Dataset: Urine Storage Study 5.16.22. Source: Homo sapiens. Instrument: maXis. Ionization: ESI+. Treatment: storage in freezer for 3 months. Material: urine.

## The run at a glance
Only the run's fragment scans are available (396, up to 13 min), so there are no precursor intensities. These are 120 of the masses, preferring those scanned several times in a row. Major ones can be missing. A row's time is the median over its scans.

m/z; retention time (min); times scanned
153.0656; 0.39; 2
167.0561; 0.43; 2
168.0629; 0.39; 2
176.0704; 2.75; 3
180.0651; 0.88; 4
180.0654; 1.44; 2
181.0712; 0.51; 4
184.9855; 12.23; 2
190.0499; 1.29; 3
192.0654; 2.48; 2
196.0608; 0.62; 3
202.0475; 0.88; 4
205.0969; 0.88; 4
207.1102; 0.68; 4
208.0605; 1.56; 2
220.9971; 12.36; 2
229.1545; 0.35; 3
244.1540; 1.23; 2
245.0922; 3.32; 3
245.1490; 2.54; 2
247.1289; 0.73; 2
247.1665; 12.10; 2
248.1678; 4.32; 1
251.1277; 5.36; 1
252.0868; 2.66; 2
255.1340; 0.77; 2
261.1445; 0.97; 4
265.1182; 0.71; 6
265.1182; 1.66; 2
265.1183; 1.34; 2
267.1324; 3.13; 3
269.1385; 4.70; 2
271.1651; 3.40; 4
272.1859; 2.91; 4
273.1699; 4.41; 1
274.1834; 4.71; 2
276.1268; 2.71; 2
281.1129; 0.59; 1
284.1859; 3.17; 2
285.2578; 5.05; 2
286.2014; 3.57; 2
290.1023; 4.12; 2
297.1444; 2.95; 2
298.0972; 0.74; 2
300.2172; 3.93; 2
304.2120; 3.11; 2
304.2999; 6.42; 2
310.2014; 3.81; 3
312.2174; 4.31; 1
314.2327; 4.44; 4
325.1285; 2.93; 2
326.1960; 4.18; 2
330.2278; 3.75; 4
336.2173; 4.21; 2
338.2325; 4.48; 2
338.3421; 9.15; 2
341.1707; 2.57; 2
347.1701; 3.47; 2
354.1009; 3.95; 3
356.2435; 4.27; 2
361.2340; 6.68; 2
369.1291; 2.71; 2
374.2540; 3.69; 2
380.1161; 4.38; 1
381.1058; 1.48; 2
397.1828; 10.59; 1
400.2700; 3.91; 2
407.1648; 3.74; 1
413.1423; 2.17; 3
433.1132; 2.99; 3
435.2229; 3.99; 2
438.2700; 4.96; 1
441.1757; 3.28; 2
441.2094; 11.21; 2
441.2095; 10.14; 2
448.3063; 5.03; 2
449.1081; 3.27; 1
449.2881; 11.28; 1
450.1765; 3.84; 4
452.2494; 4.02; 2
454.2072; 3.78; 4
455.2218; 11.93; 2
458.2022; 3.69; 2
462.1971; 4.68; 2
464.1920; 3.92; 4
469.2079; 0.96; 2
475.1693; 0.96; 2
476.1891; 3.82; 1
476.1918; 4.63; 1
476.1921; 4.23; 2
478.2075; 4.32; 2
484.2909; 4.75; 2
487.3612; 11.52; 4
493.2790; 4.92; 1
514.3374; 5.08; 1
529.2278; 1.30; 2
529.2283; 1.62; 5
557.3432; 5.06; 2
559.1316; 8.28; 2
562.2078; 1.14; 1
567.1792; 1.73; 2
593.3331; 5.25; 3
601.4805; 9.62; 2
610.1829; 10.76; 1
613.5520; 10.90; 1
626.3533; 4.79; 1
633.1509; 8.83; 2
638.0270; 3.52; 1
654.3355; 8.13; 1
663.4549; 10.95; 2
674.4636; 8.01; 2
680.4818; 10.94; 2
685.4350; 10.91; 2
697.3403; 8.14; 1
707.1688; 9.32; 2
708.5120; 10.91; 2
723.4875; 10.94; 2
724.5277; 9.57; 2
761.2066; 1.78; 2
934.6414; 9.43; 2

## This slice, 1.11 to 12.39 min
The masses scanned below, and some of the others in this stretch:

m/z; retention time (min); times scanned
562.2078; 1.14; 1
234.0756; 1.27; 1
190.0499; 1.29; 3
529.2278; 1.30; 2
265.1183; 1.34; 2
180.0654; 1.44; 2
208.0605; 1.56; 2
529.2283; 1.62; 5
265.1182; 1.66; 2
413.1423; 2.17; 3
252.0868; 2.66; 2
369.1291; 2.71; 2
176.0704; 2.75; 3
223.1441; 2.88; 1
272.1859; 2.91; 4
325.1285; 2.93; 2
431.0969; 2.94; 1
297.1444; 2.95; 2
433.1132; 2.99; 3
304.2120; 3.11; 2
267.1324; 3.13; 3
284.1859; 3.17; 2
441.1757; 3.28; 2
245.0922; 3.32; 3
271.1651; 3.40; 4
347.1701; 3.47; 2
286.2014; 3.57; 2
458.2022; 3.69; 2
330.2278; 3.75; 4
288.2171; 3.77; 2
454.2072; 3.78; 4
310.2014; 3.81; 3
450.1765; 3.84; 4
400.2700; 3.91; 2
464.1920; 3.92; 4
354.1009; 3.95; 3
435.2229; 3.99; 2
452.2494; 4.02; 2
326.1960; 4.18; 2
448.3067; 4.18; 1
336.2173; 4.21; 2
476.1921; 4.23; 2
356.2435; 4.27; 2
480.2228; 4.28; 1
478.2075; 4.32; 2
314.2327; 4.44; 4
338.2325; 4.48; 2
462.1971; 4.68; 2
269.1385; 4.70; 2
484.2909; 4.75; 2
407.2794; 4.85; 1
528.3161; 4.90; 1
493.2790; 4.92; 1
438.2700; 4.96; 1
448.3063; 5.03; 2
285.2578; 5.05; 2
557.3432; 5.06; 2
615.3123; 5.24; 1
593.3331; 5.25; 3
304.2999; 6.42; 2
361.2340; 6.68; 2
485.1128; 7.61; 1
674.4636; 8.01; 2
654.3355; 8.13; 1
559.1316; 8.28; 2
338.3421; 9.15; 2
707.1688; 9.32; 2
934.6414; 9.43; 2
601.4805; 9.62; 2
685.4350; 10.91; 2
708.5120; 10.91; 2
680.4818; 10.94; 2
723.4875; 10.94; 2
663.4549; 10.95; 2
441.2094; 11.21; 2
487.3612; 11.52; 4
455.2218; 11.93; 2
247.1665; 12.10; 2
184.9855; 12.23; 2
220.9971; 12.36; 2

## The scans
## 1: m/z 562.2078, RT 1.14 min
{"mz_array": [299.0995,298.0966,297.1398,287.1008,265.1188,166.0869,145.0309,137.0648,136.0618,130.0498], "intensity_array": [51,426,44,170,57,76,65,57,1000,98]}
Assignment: Low-mass fragments fit 136.0618 C5H6N5+, 130.0498 C5H8NO3+.

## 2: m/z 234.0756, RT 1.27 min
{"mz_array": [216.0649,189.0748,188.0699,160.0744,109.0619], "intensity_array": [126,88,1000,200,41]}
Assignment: Peaks explained: 216.0649 C12H10NO3+, 188.0699 C11H10NO2+. C12H12NO4+; most likely C12H11NO4 as [M+H]+. No structure assigned. (p = 0.94)

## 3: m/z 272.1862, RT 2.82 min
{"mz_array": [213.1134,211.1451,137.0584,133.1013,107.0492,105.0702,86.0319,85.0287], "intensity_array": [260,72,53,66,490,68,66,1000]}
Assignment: The ion is C14H26NO4+. (p = 1.00) Likely class: Fatty Acyls.

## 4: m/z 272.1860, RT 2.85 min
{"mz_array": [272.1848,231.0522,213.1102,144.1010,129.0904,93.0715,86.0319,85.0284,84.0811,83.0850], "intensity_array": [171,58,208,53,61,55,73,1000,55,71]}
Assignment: Assigned ions: 85.0284 C4H5O2+, 83.0850 C6H11+. The ion is C14H26NO4+. (p = 1.00) Likely class: Fatty Acyls.

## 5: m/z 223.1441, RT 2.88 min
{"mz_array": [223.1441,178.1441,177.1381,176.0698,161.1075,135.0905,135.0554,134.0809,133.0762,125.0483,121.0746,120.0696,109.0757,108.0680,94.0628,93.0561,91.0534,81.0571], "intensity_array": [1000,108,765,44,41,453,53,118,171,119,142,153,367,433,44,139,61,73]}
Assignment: The ion is C12H19N2O2+. (p = 1.00) Likely class: Carboxylic acids and derivatives.

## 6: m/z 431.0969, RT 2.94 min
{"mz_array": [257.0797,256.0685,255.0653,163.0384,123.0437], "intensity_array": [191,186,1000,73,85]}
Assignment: C21H19O10+; most likely C21H18O10 as [M+H]+. No structure assigned. (p = 0.91). Likely class: Isoflavonoids.
Candidates for C21H18O10 [M+H]+, with the chance of each: daidzein-7-o-glucuronide, O=C(O)C1OC(Oc2ccc3c(=O)c(-c4ccc(O)cc4)coc3c2)C(O)C(O)C1O (0.45); Daidzein 4'-O-glucuronide, O=C(O)C1OC(Oc2ccc(-c3coc4cc(O)ccc4c3=O)cc2)C(O)C(O)C1O (0.05); something else (0.50)

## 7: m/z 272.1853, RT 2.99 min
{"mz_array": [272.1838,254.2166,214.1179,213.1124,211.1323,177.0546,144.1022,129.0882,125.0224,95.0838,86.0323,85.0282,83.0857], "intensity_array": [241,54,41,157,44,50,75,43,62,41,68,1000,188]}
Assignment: Assigned product ions: 85.0282 C4H5O2+, 83.0857 C6H11+. Fragments are those of a acylcarnitine. Mass fits CAR 7:1, C14H25NO4, as [M+H]+.

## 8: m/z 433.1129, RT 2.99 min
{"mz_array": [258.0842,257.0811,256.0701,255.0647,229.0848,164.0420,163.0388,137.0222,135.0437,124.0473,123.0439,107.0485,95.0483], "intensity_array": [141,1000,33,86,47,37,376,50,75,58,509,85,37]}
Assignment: Assigned product ions: 257.0811 C15H13O4+, 163.0388 C9H7O3+, 123.0439 C7H7O2+. The ion is C21H21O10+. (p = 1.00) Likely class: Isoflavonoids.

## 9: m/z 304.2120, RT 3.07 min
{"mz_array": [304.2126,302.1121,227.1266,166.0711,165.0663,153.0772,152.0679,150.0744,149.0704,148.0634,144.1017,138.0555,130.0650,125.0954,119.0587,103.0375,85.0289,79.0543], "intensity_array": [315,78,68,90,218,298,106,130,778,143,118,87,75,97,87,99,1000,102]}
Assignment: CAR 8:0;O, C15H29NO5, [M+H]+; acylcarnitine by its class-specific fragments.

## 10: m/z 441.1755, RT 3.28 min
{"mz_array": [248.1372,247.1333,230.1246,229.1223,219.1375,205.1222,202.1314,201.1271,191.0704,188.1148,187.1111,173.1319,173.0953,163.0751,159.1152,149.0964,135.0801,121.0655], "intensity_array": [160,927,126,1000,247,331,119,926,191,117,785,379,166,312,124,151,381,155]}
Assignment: C21H29O10+; most likely C21H28O10 as [M+H]+. No structure assigned. (p = 0.98)

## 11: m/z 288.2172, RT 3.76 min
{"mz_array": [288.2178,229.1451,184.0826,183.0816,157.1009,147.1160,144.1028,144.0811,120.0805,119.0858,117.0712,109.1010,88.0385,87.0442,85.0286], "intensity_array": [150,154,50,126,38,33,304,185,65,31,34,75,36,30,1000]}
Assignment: The ion is C15H30NO4+. (p = 1.00) Likely class: Fatty Acyls.

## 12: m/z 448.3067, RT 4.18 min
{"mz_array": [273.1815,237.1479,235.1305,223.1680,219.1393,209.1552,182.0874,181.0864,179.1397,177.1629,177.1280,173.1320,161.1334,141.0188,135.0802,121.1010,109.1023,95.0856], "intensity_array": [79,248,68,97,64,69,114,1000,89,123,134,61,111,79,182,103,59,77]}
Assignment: Tentative composition C26H42NO5+. (p = 0.84)

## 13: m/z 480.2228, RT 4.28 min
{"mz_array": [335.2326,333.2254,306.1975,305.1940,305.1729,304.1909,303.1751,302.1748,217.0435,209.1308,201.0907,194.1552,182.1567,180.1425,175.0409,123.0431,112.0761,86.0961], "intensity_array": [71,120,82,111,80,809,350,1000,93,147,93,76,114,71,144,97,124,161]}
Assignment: Mass differences fit C6H8O6 to 304.1909. Low-mass fragments fit 112.0761 C6H10NO+, 86.0961 C5H12N+.

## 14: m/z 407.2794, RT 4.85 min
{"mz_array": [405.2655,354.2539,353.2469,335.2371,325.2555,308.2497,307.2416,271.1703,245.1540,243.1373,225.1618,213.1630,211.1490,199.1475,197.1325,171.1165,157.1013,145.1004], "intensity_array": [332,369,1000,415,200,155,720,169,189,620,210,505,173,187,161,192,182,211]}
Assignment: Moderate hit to 3-alpha-7-beta-12-keto, OC(=O)CCC(C)C1CCC2C3C(O)CC4CC(O)CCC4(C)C3CC(=O)C12C; C24H38O5 as [M+H]+. The formula is firmer than the structure. Belongs to Lipids and lipid-like molecules / Steroids and steroid derivatives.

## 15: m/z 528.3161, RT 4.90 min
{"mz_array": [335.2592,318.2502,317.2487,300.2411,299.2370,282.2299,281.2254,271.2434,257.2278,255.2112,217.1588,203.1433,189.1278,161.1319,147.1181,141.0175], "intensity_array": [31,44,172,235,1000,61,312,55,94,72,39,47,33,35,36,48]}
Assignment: C27H46NO9+; most likely C27H42O9 as [M+NH4]+. No structure assigned. (p = 0.92) Likely class: Steroids and steroid derivatives.

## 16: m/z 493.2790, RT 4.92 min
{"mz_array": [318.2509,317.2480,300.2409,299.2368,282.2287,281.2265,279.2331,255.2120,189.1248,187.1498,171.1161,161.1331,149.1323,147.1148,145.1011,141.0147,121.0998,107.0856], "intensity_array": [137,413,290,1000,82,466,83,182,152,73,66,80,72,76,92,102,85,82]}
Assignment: Elutes with scan 15, and the two masses fit one molecule, C27H42O9, as [M+NH4]+ there and [M+H-H2O]+ here. From this scan alone: Low-mass fragments fit 171.1161 C13H15+, 149.1323 C11H17+, 145.1011 C11H13+, 107.0856 C8H11+.

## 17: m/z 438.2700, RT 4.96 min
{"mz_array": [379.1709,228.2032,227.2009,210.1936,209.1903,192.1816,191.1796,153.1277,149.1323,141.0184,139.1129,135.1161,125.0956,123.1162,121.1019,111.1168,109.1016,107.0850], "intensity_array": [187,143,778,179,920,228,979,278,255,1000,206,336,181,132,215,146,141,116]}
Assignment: Assigned ions: 227.2009 C14H27O2+, 209.1903 C14H25O+, 191.1796 C14H23+, 153.1277 C10H17O+, 141.0184 C6H5O4+, 135.1161 C10H15+. C20H40NO9+; most likely C20H36O9 as [M+NH4]+. No structure assigned. (p = 0.96) Likely class: Fatty Acyls.

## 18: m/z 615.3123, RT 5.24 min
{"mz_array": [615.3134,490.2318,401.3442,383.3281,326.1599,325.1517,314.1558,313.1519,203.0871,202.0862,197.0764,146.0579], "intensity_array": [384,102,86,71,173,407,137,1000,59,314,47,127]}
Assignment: Fragment formulas: 326.1599 C16H24NO6+, 325.1517 C17H22N2NaO3+, 313.1519 C16H22N2NaO3+, 202.0862 C12H12NO2+. Likely Urobilinogen, CCC1=C(C)C(Cc2[nH]c(Cc3[nH]c(CC4NC(=O)C(C)=C4CC)c(C)c3CCC(=O)O)c(CCC(=O)O)c2C)NC1=O (C33H44N4O6, [M+Na]+). (p = 0.71). Likely class: Tetrapyrroles and derivatives.
Candidates for C33H44N4O6 [M+Na]+, with the chance of each: Urobilinogen, CCC1=C(C)C(Cc2[nH]c(Cc3[nH]c(CC4NC(=O)C(C)=C4CC)c(C)c3CCC(=O)O)c(CCC(=O)O)c2C)NC1=O (0.71); CCC1=C(C)C(Cc2[nH]c(Cc3[nH]c(CC4NC(=O)C(CC)=C4C)c(C)c3CCC(=O)O)c(CCC(=O)O)c2C)NC1=O (0.08); something else (0.21)

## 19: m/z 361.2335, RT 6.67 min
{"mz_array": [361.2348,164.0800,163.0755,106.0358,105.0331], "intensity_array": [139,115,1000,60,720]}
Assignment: Tentative composition C20H34NaO4+. A better scan would help confirm this. (p = 0.70)

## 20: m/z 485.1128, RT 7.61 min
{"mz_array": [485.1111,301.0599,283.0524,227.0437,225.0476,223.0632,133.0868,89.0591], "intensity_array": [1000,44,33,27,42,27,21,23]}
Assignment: The ion is C23H21F3N2NaO3S+. This ion alone may not settle the call. (p = 0.90)

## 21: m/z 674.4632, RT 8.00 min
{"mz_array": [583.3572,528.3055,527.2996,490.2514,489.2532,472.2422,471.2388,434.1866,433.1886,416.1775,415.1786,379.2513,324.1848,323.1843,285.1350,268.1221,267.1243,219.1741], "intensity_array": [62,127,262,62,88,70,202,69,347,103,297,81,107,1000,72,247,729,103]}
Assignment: The ion is C39H64NO8+. (p = 0.92) Likely class: Benzene and substituted derivatives. A better scan would help confirm this.

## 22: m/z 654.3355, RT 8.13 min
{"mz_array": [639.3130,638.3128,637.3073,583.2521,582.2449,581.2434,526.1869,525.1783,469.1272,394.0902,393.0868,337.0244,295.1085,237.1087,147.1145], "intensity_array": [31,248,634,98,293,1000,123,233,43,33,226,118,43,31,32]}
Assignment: Formula C37H49N3O4S ([M+Na]+), rings plus double bonds: 15. No structure assigned.

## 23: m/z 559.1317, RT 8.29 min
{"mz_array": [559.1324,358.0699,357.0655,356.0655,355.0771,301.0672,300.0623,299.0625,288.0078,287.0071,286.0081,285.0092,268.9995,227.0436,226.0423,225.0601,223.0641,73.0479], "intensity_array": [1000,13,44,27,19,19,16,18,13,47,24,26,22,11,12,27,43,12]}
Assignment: Likely siloxane background ion. A better scan would help confirm this. (p = 0.93)

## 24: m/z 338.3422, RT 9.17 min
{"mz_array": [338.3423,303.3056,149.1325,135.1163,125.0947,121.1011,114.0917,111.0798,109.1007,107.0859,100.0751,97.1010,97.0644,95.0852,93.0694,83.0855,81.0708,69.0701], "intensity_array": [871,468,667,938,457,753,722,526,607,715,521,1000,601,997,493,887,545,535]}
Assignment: Mass differences fit H2O + NH3 to 303.3056. C22H44NO+; most likely C22H43NO as [M+H]+. No structure assigned. (p = 0.96) Likely class: Fatty Acyls.

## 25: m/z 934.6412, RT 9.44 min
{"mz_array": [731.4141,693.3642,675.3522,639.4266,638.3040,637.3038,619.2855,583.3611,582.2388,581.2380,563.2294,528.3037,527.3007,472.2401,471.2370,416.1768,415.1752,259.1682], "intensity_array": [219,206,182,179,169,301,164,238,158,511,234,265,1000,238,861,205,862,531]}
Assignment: [M+NH4]+ of C56H84O10; best candidate, uncertain: CC(C)(C)c1cc(CCC(=O)OCC(CO)(COC(=O)CCc2cc(C(C)(C)C)c(O)c(C(C)(C)C)c2)COC(=O)CCc2cc(C(C)(C)C)c(O)c(C(C)(C)C)c2)cc(C(C)(C)C)c1O. A better scan would help confirm this. (p = 0.64).
Candidates for C56H84O10 [M+NH4]+, with the chance of each: CC(C)(C)c1cc(CCC(=O)OCC(CO)(COC(=O)CCc2cc(C(C)(C)C)c(O)c(C(C)(C)C)c2)COC(=O)CCc2cc(C(C)(C)C)c(O)c(C(C)(C)C)c2)cc(C(C)(C)C)c1O (0.64); something else (0.36)

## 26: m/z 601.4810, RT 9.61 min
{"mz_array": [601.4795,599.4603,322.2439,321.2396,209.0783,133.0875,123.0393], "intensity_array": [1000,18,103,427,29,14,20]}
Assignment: C36H66NaO5+; most likely C36H66O5 as [M+Na]+. No structure assigned. (p = 0.72).
Candidates for C36H66O5 [M+Na]+, with the chance of each: CCCCCCC(O)CC=CCCCCCCCC(=O)OC(=O)CCCCCCCC=CCC(O)CCCCCC (0.07); 12-[(12R)-12-hydroxyoctadec-9-enoyl]oxyoctadec-2-enoic acid, CCCCCCC(O)CC=CCCCCCCCC(=O)OC(CCCCCC)CCCCCCCCC=CC(=O)O (0.06); something else (0.87)

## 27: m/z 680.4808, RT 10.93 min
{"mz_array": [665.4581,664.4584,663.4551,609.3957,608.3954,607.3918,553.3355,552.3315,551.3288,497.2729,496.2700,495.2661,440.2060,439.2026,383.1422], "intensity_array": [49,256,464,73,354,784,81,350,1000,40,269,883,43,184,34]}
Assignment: Likely Tris(2,4-di-tert-butylphenyl)phosphate, CC(C)(C)c1ccc(OP(=O)(Oc2ccc(C(C)(C)C)cc2C(C)(C)C)Oc2ccc(C(C)(C)C)cc2C(C)(C)C)c(C(C)(C)C)c1 (C42H63O4P, [M+NH4]+). (p = 0.80). Likely class: Organic phosphoric acids and derivatives.
Candidates for C42H63O4P [M+NH4]+, with the chance of each: Tris(2,4-di-tert-butylphenyl)phosphate, CC(C)(C)c1ccc(OP(=O)(Oc2ccc(C(C)(C)C)cc2C(C)(C)C)Oc2ccc(C(C)(C)C)cc2C(C)(C)C)c(C(C)(C)C)c1 (0.80); something else (0.20)

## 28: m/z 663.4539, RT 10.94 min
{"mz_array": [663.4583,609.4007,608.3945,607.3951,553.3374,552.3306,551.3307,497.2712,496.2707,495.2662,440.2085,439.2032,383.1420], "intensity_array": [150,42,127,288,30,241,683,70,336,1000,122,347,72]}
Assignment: Elutes with scan 27, and together they fit one molecule, C42H63O4P, as [M+NH4]+ there and [M+H]+ here. [M+H]+ of Tris(2,4-di-tert-butylphenyl)phosphate (C42H63O4P); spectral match. CC(C)(C)c1ccc(OP(=O)(Oc2ccc(C(C)(C)C)cc2C(C)(C)C)Oc2ccc(C(C)(C)C)cc2C(C)(C)C)c(C(C)(C)C)c1. Compound class: Organic phosphoric acids and derivatives.

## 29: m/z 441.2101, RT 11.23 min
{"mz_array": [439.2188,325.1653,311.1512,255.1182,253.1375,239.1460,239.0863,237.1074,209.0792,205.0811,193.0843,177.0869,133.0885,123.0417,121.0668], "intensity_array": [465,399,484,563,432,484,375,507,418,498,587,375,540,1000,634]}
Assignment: The ion is C20H34NaO9+. A better scan would help confirm this.

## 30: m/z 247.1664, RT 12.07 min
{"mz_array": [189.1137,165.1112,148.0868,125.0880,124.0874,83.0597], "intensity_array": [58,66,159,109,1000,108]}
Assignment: Tentative composition C12H19N6+. (p = 0.74)

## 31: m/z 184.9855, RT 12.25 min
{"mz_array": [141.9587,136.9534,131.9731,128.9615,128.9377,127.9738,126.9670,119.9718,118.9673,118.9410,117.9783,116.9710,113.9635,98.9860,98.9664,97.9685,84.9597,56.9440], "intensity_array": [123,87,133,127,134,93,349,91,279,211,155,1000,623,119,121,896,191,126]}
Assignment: Likely inorganic or metal-containing ion. (p = 0.80)

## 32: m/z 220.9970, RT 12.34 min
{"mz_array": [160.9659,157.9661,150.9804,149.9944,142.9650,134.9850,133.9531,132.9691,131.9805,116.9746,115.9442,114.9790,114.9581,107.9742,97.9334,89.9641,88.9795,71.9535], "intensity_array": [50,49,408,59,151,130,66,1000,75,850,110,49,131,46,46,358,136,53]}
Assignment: Likely inorganic or metal-containing ion. (p = 0.80)

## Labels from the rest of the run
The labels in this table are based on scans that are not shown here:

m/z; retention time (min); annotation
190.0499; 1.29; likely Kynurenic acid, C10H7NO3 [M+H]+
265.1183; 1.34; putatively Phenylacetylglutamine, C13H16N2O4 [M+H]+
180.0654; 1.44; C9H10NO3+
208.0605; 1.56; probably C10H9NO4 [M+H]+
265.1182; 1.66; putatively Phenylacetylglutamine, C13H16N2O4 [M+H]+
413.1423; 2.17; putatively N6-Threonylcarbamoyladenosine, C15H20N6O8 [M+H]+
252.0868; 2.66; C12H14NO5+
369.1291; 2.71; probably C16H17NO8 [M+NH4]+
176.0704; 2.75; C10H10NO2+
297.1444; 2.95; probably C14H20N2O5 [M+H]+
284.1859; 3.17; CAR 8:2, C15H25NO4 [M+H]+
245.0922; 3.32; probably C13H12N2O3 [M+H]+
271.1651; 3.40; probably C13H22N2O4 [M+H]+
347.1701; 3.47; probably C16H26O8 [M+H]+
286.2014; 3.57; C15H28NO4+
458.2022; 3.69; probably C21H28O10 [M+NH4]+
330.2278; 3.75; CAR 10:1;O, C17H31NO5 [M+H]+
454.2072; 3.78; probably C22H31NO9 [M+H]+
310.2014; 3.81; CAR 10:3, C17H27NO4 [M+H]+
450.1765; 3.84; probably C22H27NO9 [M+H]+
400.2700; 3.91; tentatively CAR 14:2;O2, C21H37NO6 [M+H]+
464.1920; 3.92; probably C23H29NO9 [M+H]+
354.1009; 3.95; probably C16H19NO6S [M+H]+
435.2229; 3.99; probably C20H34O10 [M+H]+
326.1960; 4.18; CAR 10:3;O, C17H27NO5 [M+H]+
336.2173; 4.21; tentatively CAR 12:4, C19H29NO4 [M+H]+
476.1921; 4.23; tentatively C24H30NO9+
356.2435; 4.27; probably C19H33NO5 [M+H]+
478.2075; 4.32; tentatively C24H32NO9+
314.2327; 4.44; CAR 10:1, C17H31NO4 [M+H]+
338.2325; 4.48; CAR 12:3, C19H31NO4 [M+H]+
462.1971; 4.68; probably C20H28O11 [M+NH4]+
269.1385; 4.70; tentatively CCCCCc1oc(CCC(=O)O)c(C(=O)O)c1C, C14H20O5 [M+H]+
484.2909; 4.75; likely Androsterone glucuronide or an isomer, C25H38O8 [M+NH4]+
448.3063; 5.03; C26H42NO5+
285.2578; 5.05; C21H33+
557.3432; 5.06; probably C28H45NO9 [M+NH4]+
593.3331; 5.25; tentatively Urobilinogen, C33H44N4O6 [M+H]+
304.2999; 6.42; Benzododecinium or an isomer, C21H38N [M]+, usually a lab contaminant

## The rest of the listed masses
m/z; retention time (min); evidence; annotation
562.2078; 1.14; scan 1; no label
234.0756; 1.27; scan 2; probably C12H11NO4 [M+H]+
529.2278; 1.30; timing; probably [2M+H]+ of the molecule that gives 265.1183 (putatively Phenylacetylglutamine)
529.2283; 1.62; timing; probably [2M+H]+ of the molecule that gives 265.1182 (putatively Phenylacetylglutamine)
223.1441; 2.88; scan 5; C12H19N2O2+
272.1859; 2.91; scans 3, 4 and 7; CAR 7:1, C14H25NO4 [M+H]+
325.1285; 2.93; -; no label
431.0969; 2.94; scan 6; probably C21H18O10 [M+H]+
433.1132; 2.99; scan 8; C21H21O10+
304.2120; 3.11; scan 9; CAR 8:0;O, C15H29NO5 [M+H]+
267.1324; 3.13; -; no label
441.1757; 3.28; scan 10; probably C21H28O10 [M+H]+
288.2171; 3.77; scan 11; C15H30NO4+
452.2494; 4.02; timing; probably [M+NH4]+ of the molecule that gives 435.2229 (C20H34O10)
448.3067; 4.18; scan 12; tentatively C26H42NO5+
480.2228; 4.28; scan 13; no label
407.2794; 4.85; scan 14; tentatively 3-alpha-7-beta-12-keto or an isomer, C24H38O5 [M+H]+
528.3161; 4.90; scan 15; probably C27H42O9 [M+NH4]+
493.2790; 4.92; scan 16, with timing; probably [M+H-H2O]+ of the molecule that gives 528.3161 (C27H42O9)
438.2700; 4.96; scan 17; probably C20H36O9 [M+NH4]+
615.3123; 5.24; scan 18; likely Urobilinogen, C33H44N4O6 [M+Na]+
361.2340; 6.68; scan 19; tentatively C20H34NaO4+
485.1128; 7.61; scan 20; probably C23H21F3N2NaO3S+
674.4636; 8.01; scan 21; probably C39H64NO8+
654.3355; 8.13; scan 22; probably C37H49N3O4S [M+Na]+
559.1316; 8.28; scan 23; probably a siloxane background ion
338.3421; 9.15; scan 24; probably C22H43NO [M+H]+
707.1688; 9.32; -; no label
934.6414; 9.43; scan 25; tentatively CC(C)(C)c1cc(CCC(=O)OCC(CO)(COC(=O)CCc2cc(C(C)(C)C)c(O)c(C(C)(C)C)c2)COC(=O)CCc2cc(C(C)(C)C)c(O)c(C(C)(C)C)c2)cc(C(C)(C)C)c1O, C56H84O10 [M+NH4]+, usually a lab contaminant
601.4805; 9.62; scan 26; probably C36H66O5 [M+Na]+
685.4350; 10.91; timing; probably [M+Na]+ of the molecule that gives 663.4549 (putatively Tris(2,4-di-tert-butylphenyl)phosphate), usually a lab contaminant
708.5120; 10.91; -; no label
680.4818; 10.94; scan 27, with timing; probably [M+NH4]+ of the molecule that gives 663.4549 (putatively Tris(2,4-di-tert-butylphenyl)phosphate), usually a lab contaminant
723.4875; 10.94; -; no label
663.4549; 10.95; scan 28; putatively Tris(2,4-di-tert-butylphenyl)phosphate, C42H63O4P [M+H]+, usually a lab contaminant
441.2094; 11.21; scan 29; probably C20H34NaO9+
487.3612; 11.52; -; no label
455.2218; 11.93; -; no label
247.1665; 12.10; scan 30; tentatively C12H19N6+
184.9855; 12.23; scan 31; probably an inorganic or metal-containing ion
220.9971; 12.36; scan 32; probably an inorganic or metal-containing ion

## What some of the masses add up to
- At 1.34 min, 2 masses probably come from one molecule, putatively Phenylacetylglutamine (C13H16N2O4): 265.1183 [M+H]+ and 529.2278 [2M+H]+.
- At 1.66 min, 2 masses probably come from one molecule, putatively Phenylacetylglutamine (C13H16N2O4): 265.1182 [M+H]+ and 529.2283 [2M+H]+.
- At 3.99 min, 2 masses probably come from one molecule, C20H34O10: 435.2229 [M+H]+ and 452.2494 [M+NH4]+.
- At 4.90 min, 2 masses probably come from one molecule, C27H42O9: 528.3161 [M+NH4]+ and 493.2790 [M+H-H2O]+.
- At 10.95 min, 3 masses probably come from one molecule, putatively Tris(2,4-di-tert-butylphenyl)phosphate (C42H63O4P), usually a lab contaminant: 663.4549 [M+H]+, 685.4350 [M+Na]+ and 680.4818 [M+NH4]+.